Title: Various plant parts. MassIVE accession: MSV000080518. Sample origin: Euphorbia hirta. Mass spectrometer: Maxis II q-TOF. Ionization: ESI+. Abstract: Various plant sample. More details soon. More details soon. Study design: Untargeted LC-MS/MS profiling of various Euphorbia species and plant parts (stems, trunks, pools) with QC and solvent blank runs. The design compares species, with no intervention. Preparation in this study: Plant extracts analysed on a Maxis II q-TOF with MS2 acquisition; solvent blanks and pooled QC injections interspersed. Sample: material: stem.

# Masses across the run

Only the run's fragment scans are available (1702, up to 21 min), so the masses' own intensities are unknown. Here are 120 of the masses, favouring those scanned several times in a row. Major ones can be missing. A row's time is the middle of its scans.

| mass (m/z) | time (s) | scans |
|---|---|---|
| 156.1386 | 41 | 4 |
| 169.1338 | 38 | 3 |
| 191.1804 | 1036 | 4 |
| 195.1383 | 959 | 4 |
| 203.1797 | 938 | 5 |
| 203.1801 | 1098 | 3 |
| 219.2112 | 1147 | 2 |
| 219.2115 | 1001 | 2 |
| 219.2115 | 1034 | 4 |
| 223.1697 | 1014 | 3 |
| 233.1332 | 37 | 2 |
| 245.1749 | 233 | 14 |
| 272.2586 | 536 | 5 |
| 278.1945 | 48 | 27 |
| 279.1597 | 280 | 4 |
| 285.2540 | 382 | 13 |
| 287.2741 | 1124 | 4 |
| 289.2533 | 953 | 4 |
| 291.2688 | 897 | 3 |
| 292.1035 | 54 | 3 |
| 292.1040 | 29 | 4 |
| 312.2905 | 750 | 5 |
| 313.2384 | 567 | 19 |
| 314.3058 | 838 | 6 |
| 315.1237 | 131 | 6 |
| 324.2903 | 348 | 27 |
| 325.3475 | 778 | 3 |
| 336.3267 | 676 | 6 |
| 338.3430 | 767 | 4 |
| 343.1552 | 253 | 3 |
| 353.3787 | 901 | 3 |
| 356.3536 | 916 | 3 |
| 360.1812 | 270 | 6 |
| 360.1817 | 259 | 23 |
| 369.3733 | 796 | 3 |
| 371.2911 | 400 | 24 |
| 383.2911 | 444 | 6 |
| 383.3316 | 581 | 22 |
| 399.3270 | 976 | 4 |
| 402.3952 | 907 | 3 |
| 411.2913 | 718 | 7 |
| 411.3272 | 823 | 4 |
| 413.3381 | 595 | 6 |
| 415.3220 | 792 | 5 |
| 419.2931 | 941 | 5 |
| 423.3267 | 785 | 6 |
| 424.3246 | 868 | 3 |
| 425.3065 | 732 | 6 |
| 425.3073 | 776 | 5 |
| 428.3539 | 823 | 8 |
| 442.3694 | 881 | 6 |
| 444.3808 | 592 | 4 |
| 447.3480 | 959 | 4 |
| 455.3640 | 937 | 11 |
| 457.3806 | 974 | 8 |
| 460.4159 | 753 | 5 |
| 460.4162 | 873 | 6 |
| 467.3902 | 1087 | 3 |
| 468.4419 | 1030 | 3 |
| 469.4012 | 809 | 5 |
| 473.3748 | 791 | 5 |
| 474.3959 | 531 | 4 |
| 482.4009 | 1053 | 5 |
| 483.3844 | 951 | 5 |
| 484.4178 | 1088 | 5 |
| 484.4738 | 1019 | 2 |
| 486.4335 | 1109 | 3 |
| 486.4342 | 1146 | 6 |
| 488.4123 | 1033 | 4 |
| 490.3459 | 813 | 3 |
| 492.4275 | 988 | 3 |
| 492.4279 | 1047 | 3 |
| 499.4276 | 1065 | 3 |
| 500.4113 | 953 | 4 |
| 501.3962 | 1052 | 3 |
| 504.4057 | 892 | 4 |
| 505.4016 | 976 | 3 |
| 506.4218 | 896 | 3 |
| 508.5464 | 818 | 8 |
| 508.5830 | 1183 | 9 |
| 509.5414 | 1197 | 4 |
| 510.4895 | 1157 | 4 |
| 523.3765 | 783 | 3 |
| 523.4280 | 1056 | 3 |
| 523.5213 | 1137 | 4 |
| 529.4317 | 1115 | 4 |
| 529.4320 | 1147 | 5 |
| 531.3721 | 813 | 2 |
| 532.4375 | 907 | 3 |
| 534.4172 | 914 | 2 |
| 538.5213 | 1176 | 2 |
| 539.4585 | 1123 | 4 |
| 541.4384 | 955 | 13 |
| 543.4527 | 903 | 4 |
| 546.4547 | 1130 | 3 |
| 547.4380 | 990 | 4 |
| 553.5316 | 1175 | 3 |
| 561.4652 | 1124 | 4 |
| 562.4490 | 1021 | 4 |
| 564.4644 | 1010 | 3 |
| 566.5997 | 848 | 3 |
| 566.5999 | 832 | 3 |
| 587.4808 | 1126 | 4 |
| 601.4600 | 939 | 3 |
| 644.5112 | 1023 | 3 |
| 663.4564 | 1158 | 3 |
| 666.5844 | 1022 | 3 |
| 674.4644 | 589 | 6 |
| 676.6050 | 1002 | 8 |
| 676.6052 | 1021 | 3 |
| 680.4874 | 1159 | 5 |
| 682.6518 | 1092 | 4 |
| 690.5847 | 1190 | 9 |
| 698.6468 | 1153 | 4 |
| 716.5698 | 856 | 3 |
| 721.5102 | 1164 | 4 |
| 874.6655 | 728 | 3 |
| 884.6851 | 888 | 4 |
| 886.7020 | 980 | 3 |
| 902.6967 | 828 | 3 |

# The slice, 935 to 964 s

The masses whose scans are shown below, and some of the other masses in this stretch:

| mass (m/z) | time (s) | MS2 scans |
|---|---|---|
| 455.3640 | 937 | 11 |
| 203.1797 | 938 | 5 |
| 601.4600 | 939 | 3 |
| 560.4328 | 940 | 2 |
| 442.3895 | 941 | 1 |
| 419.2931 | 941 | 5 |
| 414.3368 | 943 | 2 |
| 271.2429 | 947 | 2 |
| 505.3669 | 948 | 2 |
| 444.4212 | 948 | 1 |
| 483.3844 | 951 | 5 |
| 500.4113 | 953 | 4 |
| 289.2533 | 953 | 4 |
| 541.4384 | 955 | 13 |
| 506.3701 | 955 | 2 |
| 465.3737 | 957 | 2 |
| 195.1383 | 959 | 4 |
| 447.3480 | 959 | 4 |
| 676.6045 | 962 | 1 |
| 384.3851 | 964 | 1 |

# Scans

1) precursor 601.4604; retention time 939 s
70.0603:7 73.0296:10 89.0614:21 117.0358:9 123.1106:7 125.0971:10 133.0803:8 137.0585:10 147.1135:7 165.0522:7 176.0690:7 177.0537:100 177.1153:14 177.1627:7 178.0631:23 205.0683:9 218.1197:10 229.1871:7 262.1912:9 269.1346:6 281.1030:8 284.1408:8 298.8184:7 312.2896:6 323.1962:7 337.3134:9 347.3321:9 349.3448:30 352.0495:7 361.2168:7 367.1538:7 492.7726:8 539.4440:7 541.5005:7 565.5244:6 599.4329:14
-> The ion is C36H61N2O5+. This ion alone may not settle the call. Confidence 0.92.
Peak formulas, by exact mass: m/z 349.3448 C24H45O+ | m/z 347.3321 C24H43O+ | m/z 323.1962 C17H27N2O4+ | m/z 312.2896 C19H38NO2+ | m/z 284.1408 C21H18N+ | m/z 178.0631 C10H10O3+• | m/z 177.1627 C13H21+ | m/z 177.1153 C11H15NO+• | m/z 177.0537 C10H9O3+ | m/z 176.0690 C10H10NO2+ | m/z 147.1135 C6H15N2O2+ | m/z 137.0585 C8H9O2+

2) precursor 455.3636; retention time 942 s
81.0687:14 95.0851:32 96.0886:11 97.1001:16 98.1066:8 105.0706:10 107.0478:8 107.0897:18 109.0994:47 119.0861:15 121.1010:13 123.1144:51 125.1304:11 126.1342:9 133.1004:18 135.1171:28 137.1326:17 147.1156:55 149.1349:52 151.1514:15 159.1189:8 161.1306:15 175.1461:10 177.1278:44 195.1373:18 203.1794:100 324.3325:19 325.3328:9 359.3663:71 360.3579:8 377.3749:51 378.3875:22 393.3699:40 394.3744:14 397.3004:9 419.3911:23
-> The ion is C29H47N2O2+. This ion alone may not settle the call. Confidence 0.92.
Peak formulas, by exact mass: m/z 359.3663 C26H47+ | m/z 203.1794 C15H23+ | m/z 195.1373 C12H19O2+ | m/z 177.1278 C12H17O+ | m/z 147.1156 C11H15+ | m/z 137.1326 C10H17+ | m/z 135.1171 C10H15+ | m/z 133.1004 C10H13+ | m/z 121.1010 C9H13+ | m/z 119.0861 C9H11+ | m/z 107.0478 C7H7O+ | m/z 105.0706 C8H9+ | m/z 97.1001 C7H13+ | m/z 95.0851 C7H11+ | m/z 81.0687 C6H9+

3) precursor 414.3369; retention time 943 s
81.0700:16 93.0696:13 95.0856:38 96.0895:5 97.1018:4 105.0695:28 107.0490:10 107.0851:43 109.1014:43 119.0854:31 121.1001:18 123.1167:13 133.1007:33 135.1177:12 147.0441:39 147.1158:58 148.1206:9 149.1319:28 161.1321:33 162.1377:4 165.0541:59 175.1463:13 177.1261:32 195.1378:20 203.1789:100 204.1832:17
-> C27H44NO2+; most likely C27H40O2 as [M+NH4]+. No structure assigned. Confidence 0.93. Class: Prenol lipids.
Peak formulas, by exact mass: m/z 203.1789 C15H23+ | m/z 195.1378 C12H19O2+ | m/z 177.1261 C12H17O+ | m/z 175.1463 C13H19+ | m/z 161.1321 C12H17+ | m/z 147.1158 C11H15+ | m/z 147.0441 C9H7O2+ | m/z 133.1007 C10H13+ | m/z 123.1167 C9H15+ | m/z 121.1001 C9H13+ | m/z 119.0854 C9H11+ | m/z 109.1014 C8H13+ | m/z 107.0851 C8H11+ | m/z 107.0490 C7H7O+ | m/z 105.0695 C8H9+ | m/z 97.1018 C7H13+ | m/z 95.0856 C7H11+ | m/z 93.0696 C7H9+ | m/z 81.0700 C6H9+

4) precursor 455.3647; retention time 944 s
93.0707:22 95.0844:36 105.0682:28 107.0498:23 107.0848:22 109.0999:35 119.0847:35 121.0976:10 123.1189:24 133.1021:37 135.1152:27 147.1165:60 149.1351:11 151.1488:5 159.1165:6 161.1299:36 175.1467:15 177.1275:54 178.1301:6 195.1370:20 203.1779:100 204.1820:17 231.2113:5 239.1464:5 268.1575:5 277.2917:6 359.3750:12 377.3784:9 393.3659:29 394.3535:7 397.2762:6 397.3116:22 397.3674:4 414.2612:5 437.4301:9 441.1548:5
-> The ion is C29H47N2O2+. This ion alone may not settle the call. Confidence 0.92.
Peak formulas, by exact mass: m/z 397.3116 C27H41O2+ | m/z 231.2113 C17H27+ | m/z 203.1779 C15H23+ | m/z 195.1370 C12H19O2+ | m/z 177.1275 C12H17O+ | m/z 175.1467 C13H19+ | m/z 159.1165 C12H15+ | m/z 151.1488 C11H19+ | m/z 147.1165 C11H15+ | m/z 135.1152 C10H15+ | m/z 121.0976 C4H13N2O2+ | m/z 119.0847 C9H11+ | m/z 109.0999 C8H13+ | m/z 107.0848 C8H11+ | m/z 107.0498 C7H7O+ | m/z 95.0844 C7H11+ | m/z 93.0707 C7H9+

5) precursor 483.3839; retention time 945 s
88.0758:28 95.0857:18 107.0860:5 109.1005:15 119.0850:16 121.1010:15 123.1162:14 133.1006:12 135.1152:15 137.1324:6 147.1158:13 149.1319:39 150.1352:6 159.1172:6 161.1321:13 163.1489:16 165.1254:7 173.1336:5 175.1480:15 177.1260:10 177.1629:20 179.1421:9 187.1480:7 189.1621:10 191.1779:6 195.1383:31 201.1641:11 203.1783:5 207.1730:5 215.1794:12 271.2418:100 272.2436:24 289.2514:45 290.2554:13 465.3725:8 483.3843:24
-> The ion is C32H51O3+. Confidence 1.00.
Peak formulas, by exact mass: m/z 483.3843 C32H51O3+ precursor | m/z 465.3725 C32H49O2+ | m/z 289.2514 C20H33O+ | m/z 271.2418 C20H31+ | m/z 215.1794 C16H23+ | m/z 207.1730 C14H23O+ | m/z 203.1783 C15H23+ | m/z 201.1641 C15H21+ | m/z 195.1383 C12H19O2+ | m/z 191.1779 C14H23+ | m/z 189.1621 C14H21+ | m/z 187.1480 C14H19+ | m/z 179.1421 C12H19O+ | m/z 177.1629 C13H21+ | m/z 177.1260 C12H17O+ | m/z 175.1480 C13H19+ | m/z 161.1321 C12H17+ | m/z 159.1172 C12H15+ | m/z 147.1158 C11H15+ | m/z 137.1324 C10H17+ | m/z 135.1152 C10H15+ | m/z 133.1006 C10H13+ | m/z 123.1162 C9H15+ | m/z 121.1010 C9H13+ | m/z 119.0850 C9H11+ | m/z 109.1005 C8H13+ | m/z 107.0860 C8H11+ | m/z 95.0857 C7H11+

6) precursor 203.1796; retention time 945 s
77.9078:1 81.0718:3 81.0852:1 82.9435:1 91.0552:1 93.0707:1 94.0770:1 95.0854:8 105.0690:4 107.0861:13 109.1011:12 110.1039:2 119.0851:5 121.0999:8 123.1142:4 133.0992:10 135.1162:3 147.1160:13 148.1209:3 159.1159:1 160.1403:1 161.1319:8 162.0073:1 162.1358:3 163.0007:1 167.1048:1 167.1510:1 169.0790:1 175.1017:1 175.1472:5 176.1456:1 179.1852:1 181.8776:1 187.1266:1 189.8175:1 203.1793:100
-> The ion is C15H23+. Confidence 1.00.
Peak formulas, by exact mass: m/z 203.1793 C15H23+ precursor | m/z 175.1472 C13H19+ | m/z 161.1319 C12H17+ | m/z 159.1159 C12H15+ | m/z 147.1160 C11H15+ | m/z 135.1162 C10H15+ | m/z 121.0999 C9H13+ | m/z 119.0851 C9H11+ | m/z 109.1011 C8H13+ | m/z 107.0861 C8H11+ | m/z 105.0690 C8H9+ | m/z 95.0854 C7H11+ | m/z 93.0707 C7H9+

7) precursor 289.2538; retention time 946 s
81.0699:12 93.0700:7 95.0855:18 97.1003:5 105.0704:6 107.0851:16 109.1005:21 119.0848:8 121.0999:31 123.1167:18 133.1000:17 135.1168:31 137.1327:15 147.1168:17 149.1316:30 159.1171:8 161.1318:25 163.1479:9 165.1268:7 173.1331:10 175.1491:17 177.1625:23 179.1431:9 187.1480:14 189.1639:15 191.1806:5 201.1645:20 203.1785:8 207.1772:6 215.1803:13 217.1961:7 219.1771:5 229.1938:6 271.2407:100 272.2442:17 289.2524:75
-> The ion is C20H33O+. Confidence 1.00.
Peak formulas, by exact mass: m/z 289.2524 C20H33O+ precursor | m/z 271.2407 C20H31+ | m/z 229.1938 C17H25+ | m/z 215.1803 C16H23+ | m/z 203.1785 C15H23+ | m/z 201.1645 C15H21+ | m/z 189.1639 C14H21+ | m/z 187.1480 C14H19+ | m/z 179.1431 C12H19O+ | m/z 177.1625 C13H21+ | m/z 173.1331 C13H17+ | m/z 165.1268 C11H17O+ | m/z 163.1479 C12H19+ | m/z 161.1318 C12H17+ | m/z 159.1171 C12H15+ | m/z 147.1168 C11H15+ | m/z 137.1327 C10H17+ | m/z 135.1168 C10H15+ | m/z 133.1000 C10H13+ | m/z 123.1167 C9H15+ | m/z 121.0999 C9H13+ | m/z 119.0848 C9H11+ | m/z 109.1005 C8H13+ | m/z 107.0851 C8H11+ | m/z 105.0704 C8H9+ | m/z 97.1003 C7H13+ | m/z 95.0855 C7H11+ | m/z 93.0700 C7H9+ | m/z 81.0699 C6H9+

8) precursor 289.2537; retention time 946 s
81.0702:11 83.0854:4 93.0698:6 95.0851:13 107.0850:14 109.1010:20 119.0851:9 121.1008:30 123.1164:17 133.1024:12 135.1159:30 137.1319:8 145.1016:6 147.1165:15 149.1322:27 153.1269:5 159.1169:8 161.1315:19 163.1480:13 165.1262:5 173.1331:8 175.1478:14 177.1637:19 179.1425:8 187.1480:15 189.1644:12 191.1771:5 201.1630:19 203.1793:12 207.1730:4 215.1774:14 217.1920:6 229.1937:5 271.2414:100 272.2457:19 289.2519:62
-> The ion is C20H33O+. Confidence 1.00.
Peak formulas, by exact mass: m/z 289.2519 C20H33O+ precursor | m/z 271.2414 C20H31+ | m/z 229.1937 C17H25+ | m/z 215.1774 C16H23+ | m/z 207.1730 C14H23O+ | m/z 203.1793 C15H23+ | m/z 201.1630 C15H21+ | m/z 189.1644 C14H21+ | m/z 187.1480 C14H19+ | m/z 179.1425 C12H19O+ | m/z 177.1637 C13H21+ | m/z 175.1478 C13H19+ | m/z 173.1331 C13H17+ | m/z 165.1262 C11H17O+ | m/z 163.1480 C12H19+ | m/z 161.1315 C12H17+ | m/z 159.1169 C12H15+ | m/z 153.1269 C10H17O+ | m/z 147.1165 C11H15+ | m/z 145.1016 C11H13+ | m/z 137.1319 C10H17+ | m/z 135.1159 C10H15+ | m/z 123.1164 C9H15+ | m/z 121.1008 C9H13+ | m/z 119.0851 C9H11+ | m/z 109.1010 C8H13+ | m/z 107.0850 C8H11+ | m/z 95.0851 C7H11+ | m/z 93.0698 C7H9+ | m/z 83.0854 C6H11+ | m/z 81.0702 C6H9+

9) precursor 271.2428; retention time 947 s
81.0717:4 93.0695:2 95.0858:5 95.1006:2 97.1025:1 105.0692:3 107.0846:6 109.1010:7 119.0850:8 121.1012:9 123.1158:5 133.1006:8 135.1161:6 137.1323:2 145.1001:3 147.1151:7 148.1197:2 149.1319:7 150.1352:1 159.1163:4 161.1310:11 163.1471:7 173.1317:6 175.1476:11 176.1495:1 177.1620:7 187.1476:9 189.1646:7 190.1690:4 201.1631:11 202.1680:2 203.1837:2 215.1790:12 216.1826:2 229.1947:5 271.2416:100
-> The ion is C20H31+. Confidence 1.00.
Peak formulas, by exact mass: m/z 271.2416 C20H31+ precursor | m/z 229.1947 C17H25+ | m/z 215.1790 C16H23+ | m/z 201.1631 C15H21+ | m/z 189.1646 C14H21+ | m/z 187.1476 C14H19+ | m/z 177.1620 C13H21+ | m/z 175.1476 C13H19+ | m/z 173.1317 C13H17+ | m/z 163.1471 C12H19+ | m/z 161.1310 C12H17+ | m/z 159.1163 C12H15+ | m/z 147.1151 C11H15+ | m/z 145.1001 C11H13+ | m/z 137.1323 C10H17+ | m/z 135.1161 C10H15+ | m/z 133.1006 C10H13+ | m/z 123.1158 C9H15+ | m/z 121.1012 C9H13+ | m/z 119.0850 C9H11+ | m/z 109.1010 C8H13+ | m/z 107.0846 C8H11+ | m/z 105.0692 C8H9+ | m/z 95.0858 C7H11+ | m/z 93.0695 C7H9+

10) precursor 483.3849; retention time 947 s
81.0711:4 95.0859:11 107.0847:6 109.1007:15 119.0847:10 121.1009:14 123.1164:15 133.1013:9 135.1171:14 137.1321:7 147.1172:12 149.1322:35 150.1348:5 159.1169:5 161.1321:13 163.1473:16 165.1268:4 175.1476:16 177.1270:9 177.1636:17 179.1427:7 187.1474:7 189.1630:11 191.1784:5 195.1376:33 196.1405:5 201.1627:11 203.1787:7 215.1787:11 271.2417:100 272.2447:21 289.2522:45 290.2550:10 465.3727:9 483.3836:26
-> The ion is C32H51O3+. Confidence 1.00.
Peak formulas, by exact mass: m/z 483.3836 C32H51O3+ precursor | m/z 465.3727 C32H49O2+ | m/z 289.2522 C20H33O+ | m/z 271.2417 C20H31+ | m/z 215.1787 C16H23+ | m/z 203.1787 C15H23+ | m/z 201.1627 C15H21+ | m/z 195.1376 C12H19O2+ | m/z 191.1784 C14H23+ | m/z 189.1630 C14H21+ | m/z 187.1474 C14H19+ | m/z 179.1427 C12H19O+ | m/z 177.1636 C13H21+ | m/z 177.1270 C12H17O+ | m/z 175.1476 C13H19+ | m/z 165.1268 C11H17O+ | m/z 163.1473 C12H19+ | m/z 161.1321 C12H17+ | m/z 159.1169 C12H15+ | m/z 147.1172 C11H15+ | m/z 137.1321 C10H17+ | m/z 135.1171 C10H15+ | m/z 133.1013 C10H13+ | m/z 123.1164 C9H15+ | m/z 121.1009 C9H13+ | m/z 119.0847 C9H11+ | m/z 109.1007 C8H13+ | m/z 107.0847 C8H11+ | m/z 95.0859 C7H11+

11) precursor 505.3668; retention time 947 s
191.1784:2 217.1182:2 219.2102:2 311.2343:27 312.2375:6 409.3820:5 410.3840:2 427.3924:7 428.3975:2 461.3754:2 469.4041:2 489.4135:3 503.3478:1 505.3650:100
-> The ion is C32H50NaO3+. This ion alone may not settle the call. Confidence 0.98.
Peak formulas, by exact mass: m/z 505.3650 C32H50NaO3+ precursor | m/z 461.3754 C31H50NaO+ | m/z 219.2102 C16H27+ | m/z 217.1182 C12H18NaO2+ | m/z 191.1784 C14H23+

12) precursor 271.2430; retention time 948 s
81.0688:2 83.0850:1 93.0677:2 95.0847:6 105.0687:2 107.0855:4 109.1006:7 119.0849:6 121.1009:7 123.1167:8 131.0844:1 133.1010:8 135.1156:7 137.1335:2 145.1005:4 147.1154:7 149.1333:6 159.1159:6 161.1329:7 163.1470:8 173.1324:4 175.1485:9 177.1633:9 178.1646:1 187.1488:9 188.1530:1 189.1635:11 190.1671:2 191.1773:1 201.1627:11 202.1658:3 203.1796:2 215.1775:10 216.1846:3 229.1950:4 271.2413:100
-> The ion is C20H31+. Confidence 1.00.
Peak formulas, by exact mass: m/z 271.2413 C20H31+ precursor | m/z 229.1950 C17H25+ | m/z 215.1775 C16H23+ | m/z 203.1796 C15H23+ | m/z 201.1627 C15H21+ | m/z 189.1635 C14H21+ | m/z 187.1488 C14H19+ | m/z 177.1633 C13H21+ | m/z 175.1485 C13H19+ | m/z 173.1324 C13H17+ | m/z 163.1470 C12H19+ | m/z 161.1329 C12H17+ | m/z 159.1159 C12H15+ | m/z 147.1154 C11H15+ | m/z 145.1005 C11H13+ | m/z 135.1156 C10H15+ | m/z 133.1010 C10H13+ | m/z 131.0844 C10H11+ | m/z 123.1167 C9H15+ | m/z 121.1009 C9H13+ | m/z 119.0849 C9H11+ | m/z 109.1006 C8H13+ | m/z 107.0855 C8H11+ | m/z 105.0687 C8H9+ | m/z 95.0847 C7H11+ | m/z 83.0850 C6H11+ | m/z 81.0688 C6H9+

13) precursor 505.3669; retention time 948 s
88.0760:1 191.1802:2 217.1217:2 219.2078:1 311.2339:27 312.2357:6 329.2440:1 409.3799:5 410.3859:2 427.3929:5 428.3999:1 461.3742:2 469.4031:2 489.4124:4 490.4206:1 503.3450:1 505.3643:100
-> The ion is C32H50NaO3+. This ion alone may not settle the call. Confidence 0.98.
Peak formulas, by exact mass: m/z 505.3643 C32H50NaO3+ precursor | m/z 461.3742 C31H50NaO+ | m/z 217.1217 C14H17O2+ | m/z 191.1802 C14H23+

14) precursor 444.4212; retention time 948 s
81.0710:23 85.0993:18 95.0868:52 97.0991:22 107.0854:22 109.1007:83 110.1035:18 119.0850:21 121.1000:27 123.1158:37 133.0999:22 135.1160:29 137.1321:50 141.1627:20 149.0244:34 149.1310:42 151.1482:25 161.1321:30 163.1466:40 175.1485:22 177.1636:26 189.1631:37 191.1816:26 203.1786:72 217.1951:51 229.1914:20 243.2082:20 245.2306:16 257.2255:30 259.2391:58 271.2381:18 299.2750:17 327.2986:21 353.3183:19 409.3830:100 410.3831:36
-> C30H54NO+; most likely C30H50O as [M+NH4]+. No structure assigned. Confidence 0.93.
Peak formulas, by exact mass: m/z 409.3830 C30H49+ | m/z 257.2255 C19H29+ | m/z 243.2082 C18H27+ | m/z 217.1951 C16H25+ | m/z 203.1786 C15H23+ | m/z 189.1631 C14H21+ | m/z 177.1636 C13H21+ | m/z 175.1485 C13H19+ | m/z 163.1466 C12H19+ | m/z 161.1321 C12H17+ | m/z 151.1482 C11H19+ | m/z 141.1627 C10H21+ | m/z 137.1321 C10H17+ | m/z 135.1160 C10H15+ | m/z 133.0999 C10H13+ | m/z 123.1158 C9H15+ | m/z 121.1000 C9H13+ | m/z 119.0850 C9H11+ | m/z 109.1007 C8H13+ | m/z 107.0854 C8H11+
Chance of each structure: 2,3-Oxidosqualene, CC(C)=CCCC(C)=CCCC(C)=CCCC=C(C)CCC=C(C)CCC1OC1(C)C as [M+NH4]+ (0.18) | C=CC(C)(O)CCC=C(C)CCC=C(C)CCC=C(C)CCC=C(C)CCC=C(C)C as [M+NH4]+ (0.04) | 12-hydroxysqualene, CC(C)=CCCC(C)=CCCC(C)=CCC(O)C=C(C)CCC=C(C)CCC=C(C)C as [M+NH4]+ (0.03) | CC(C)=CCCC(C)(O)C1CCC2(C)C1CCC1C3(C)CCC(N)C(C)(C)C3CCC12C as [M+H]+ (0.03) | other (0.72)

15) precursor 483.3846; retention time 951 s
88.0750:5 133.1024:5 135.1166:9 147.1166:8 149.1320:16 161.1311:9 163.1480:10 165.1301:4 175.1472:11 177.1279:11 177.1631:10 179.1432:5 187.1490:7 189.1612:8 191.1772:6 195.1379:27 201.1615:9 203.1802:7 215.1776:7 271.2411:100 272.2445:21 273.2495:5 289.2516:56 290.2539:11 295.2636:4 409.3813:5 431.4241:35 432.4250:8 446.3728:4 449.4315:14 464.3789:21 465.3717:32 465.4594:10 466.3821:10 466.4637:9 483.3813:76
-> The ion is C32H51O3+. Confidence 1.00.
Peak formulas, by exact mass: m/z 483.3813 C32H51O3+ precursor | m/z 465.3717 C32H49O2+ | m/z 409.3813 C30H49+ | m/z 295.2636 C19H35O2+ | m/z 289.2516 C20H33O+ | m/z 271.2411 C20H31+ | m/z 215.1776 C16H23+ | m/z 203.1802 C15H23+ | m/z 195.1379 C12H19O2+ | m/z 179.1432 C12H19O+ | m/z 177.1631 C13H21+ | m/z 177.1279 C12H17O+ | m/z 175.1472 C13H19+ | m/z 163.1480 C12H19+ | m/z 161.1311 C12H17+ | m/z 147.1166 C11H15+ | m/z 135.1166 C10H15+

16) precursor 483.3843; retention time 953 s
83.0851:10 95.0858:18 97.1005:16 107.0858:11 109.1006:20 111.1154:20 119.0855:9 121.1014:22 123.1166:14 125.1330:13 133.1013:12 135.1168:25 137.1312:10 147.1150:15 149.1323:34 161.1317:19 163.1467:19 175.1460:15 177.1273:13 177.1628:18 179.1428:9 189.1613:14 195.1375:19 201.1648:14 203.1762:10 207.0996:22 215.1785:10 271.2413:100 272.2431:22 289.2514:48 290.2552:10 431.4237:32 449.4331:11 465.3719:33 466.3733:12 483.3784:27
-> The ion is C32H51O3+. Confidence 1.00.
Peak formulas, by exact mass: m/z 483.3784 C32H51O3+ precursor | m/z 465.3719 C32H49O2+ | m/z 289.2514 C20H33O+ | m/z 271.2413 C20H31+ | m/z 215.1785 C16H23+ | m/z 207.0996 C12H15O3+ | m/z 195.1375 C12H19O2+ | m/z 179.1428 C12H19O+ | m/z 177.1628 C13H21+ | m/z 177.1273 C12H17O+ | m/z 163.1467 C12H19+ | m/z 161.1317 C12H17+ | m/z 137.1312 C10H17+ | m/z 135.1168 C10H15+ | m/z 133.1013 C10H13+ | m/z 125.1330 C9H17+ | m/z 123.1166 C9H15+ | m/z 121.1014 C9H13+ | m/z 119.0855 C9H11+ | m/z 111.1154 C8H15+ | m/z 109.1006 C8H13+ | m/z 107.0858 C8H11+ | m/z 97.1005 C7H13+ | m/z 95.0858 C7H11+ | m/z 83.0851 C6H11+

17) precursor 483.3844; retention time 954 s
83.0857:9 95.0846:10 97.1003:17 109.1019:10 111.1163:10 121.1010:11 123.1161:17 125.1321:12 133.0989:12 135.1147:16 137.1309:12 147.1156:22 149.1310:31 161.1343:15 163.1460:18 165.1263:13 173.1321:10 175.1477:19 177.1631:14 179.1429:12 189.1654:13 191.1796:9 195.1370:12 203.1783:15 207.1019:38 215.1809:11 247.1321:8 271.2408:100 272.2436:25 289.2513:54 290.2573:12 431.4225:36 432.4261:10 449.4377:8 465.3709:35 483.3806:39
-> The ion is C32H51O3+. Confidence 1.00.
Peak formulas, by exact mass: m/z 483.3806 C32H51O3+ precursor | m/z 465.3709 C32H49O2+ | m/z 289.2513 C20H33O+ | m/z 271.2408 C20H31+ | m/z 247.1321 C15H19O3+ | m/z 207.1019 C12H15O3+ | m/z 203.1783 C15H23+ | m/z 195.1370 C12H19O2+ | m/z 191.1796 C14H23+ | m/z 179.1429 C12H19O+ | m/z 177.1631 C13H21+ | m/z 175.1477 C13H19+ | m/z 173.1321 C13H17+ | m/z 165.1263 C11H17O+ | m/z 147.1156 C11H15+ | m/z 137.1309 C10H17+ | m/z 125.1321 C9H17+ | m/z 123.1161 C9H15+ | m/z 121.1010 C9H13+ | m/z 111.1163 C8H15+ | m/z 109.1019 C8H13+ | m/z 97.1003 C7H13+ | m/z 95.0846 C7H11+ | m/z 83.0857 C6H11+

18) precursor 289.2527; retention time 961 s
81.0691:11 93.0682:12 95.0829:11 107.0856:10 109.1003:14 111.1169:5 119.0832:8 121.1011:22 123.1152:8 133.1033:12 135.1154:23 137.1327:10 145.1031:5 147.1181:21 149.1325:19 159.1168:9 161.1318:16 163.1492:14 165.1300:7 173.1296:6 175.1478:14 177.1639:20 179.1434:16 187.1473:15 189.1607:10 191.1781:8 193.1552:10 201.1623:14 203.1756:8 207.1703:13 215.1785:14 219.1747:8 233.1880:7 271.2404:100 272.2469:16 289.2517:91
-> The ion is C20H33O+. Confidence 0.99.
Peak formulas, by exact mass: m/z 289.2517 C20H33O+ precursor | m/z 271.2404 C20H31+ | m/z 233.1880 C16H25O+ | m/z 219.1747 C15H23O+ | m/z 215.1785 C16H23+ | m/z 201.1623 C15H21+ | m/z 191.1781 C14H23+ | m/z 187.1473 C14H19+ | m/z 179.1434 C12H19O+ | m/z 177.1639 C13H21+ | m/z 175.1478 C13H19+ | m/z 161.1318 C12H17+ | m/z 159.1168 C12H15+ | m/z 137.1327 C10H17+ | m/z 135.1154 C10H15+ | m/z 123.1152 C9H15+ | m/z 121.1011 C9H13+ | m/z 111.1169 C8H15+ | m/z 109.1003 C8H13+ | m/z 107.0856 C8H11+ | m/z 81.0691 C6H9+

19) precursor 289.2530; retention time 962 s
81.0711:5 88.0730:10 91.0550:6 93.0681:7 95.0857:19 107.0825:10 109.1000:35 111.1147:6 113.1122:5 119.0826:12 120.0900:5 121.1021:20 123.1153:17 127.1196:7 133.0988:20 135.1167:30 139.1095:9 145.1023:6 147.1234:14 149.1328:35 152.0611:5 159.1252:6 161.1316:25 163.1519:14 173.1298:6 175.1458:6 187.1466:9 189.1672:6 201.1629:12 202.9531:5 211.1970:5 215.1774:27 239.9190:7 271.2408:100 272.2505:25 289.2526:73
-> The ion is C20H33O+. Confidence 1.00.
Peak formulas, by exact mass: m/z 289.2526 C20H33O+ precursor | m/z 272.2505 C20H32+• | m/z 271.2408 C20H31+ | m/z 215.1774 C16H23+ | m/z 201.1629 C15H21+ | m/z 187.1466 C14H19+ | m/z 161.1316 C12H17+ | m/z 135.1167 C10H15+ | m/z 123.1153 C9H15+ | m/z 109.1000 C8H13+ | m/z 95.0857 C7H11+ | m/z 91.0550 C7H7+

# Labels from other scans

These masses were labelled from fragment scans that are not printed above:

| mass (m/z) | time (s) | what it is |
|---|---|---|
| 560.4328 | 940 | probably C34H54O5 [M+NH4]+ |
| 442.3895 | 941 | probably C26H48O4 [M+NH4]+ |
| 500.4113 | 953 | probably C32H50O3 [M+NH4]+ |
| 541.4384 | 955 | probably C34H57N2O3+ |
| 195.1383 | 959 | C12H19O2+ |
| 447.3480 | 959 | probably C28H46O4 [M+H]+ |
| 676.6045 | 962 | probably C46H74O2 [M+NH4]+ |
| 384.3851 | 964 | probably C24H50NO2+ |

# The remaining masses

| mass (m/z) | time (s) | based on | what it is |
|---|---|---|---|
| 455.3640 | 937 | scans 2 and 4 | probably C29H47N2O2+ |
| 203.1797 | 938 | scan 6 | C15H23+ |
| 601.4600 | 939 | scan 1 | probably C36H61N2O5+ |
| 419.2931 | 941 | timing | probably [M+Na]+ of the molecule that gives 414.3368 (C27H40O2) |
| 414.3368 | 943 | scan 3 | probably C27H40O2 [M+NH4]+ |
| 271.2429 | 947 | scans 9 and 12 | C20H31+ |
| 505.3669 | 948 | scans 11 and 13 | probably C32H50NaO3+ |
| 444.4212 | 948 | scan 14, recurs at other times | probably C30H50O [M+NH4]+ (perhaps background, or a peak's tail) |
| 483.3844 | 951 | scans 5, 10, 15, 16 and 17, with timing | probably [M+H]+ of the molecule that gives 500.4113 (C32H50O3) |
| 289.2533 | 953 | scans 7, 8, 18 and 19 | C20H33O+ |
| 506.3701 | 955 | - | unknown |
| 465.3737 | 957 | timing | probably [M+H-H2O]+ of the molecule that gives 500.4113 (C32H50O3) |

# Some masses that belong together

- At 943 s, 2 masses probably come from one molecule, C27H40O2: 414.3368 [M+NH4]+ and 419.2931 [M+Na]+.
- At 953 s, 3 masses probably come from one molecule, C32H50O3: 500.4113 [M+NH4]+, 483.3844 [M+H]+ and 465.3737 [M+H-H2O]+.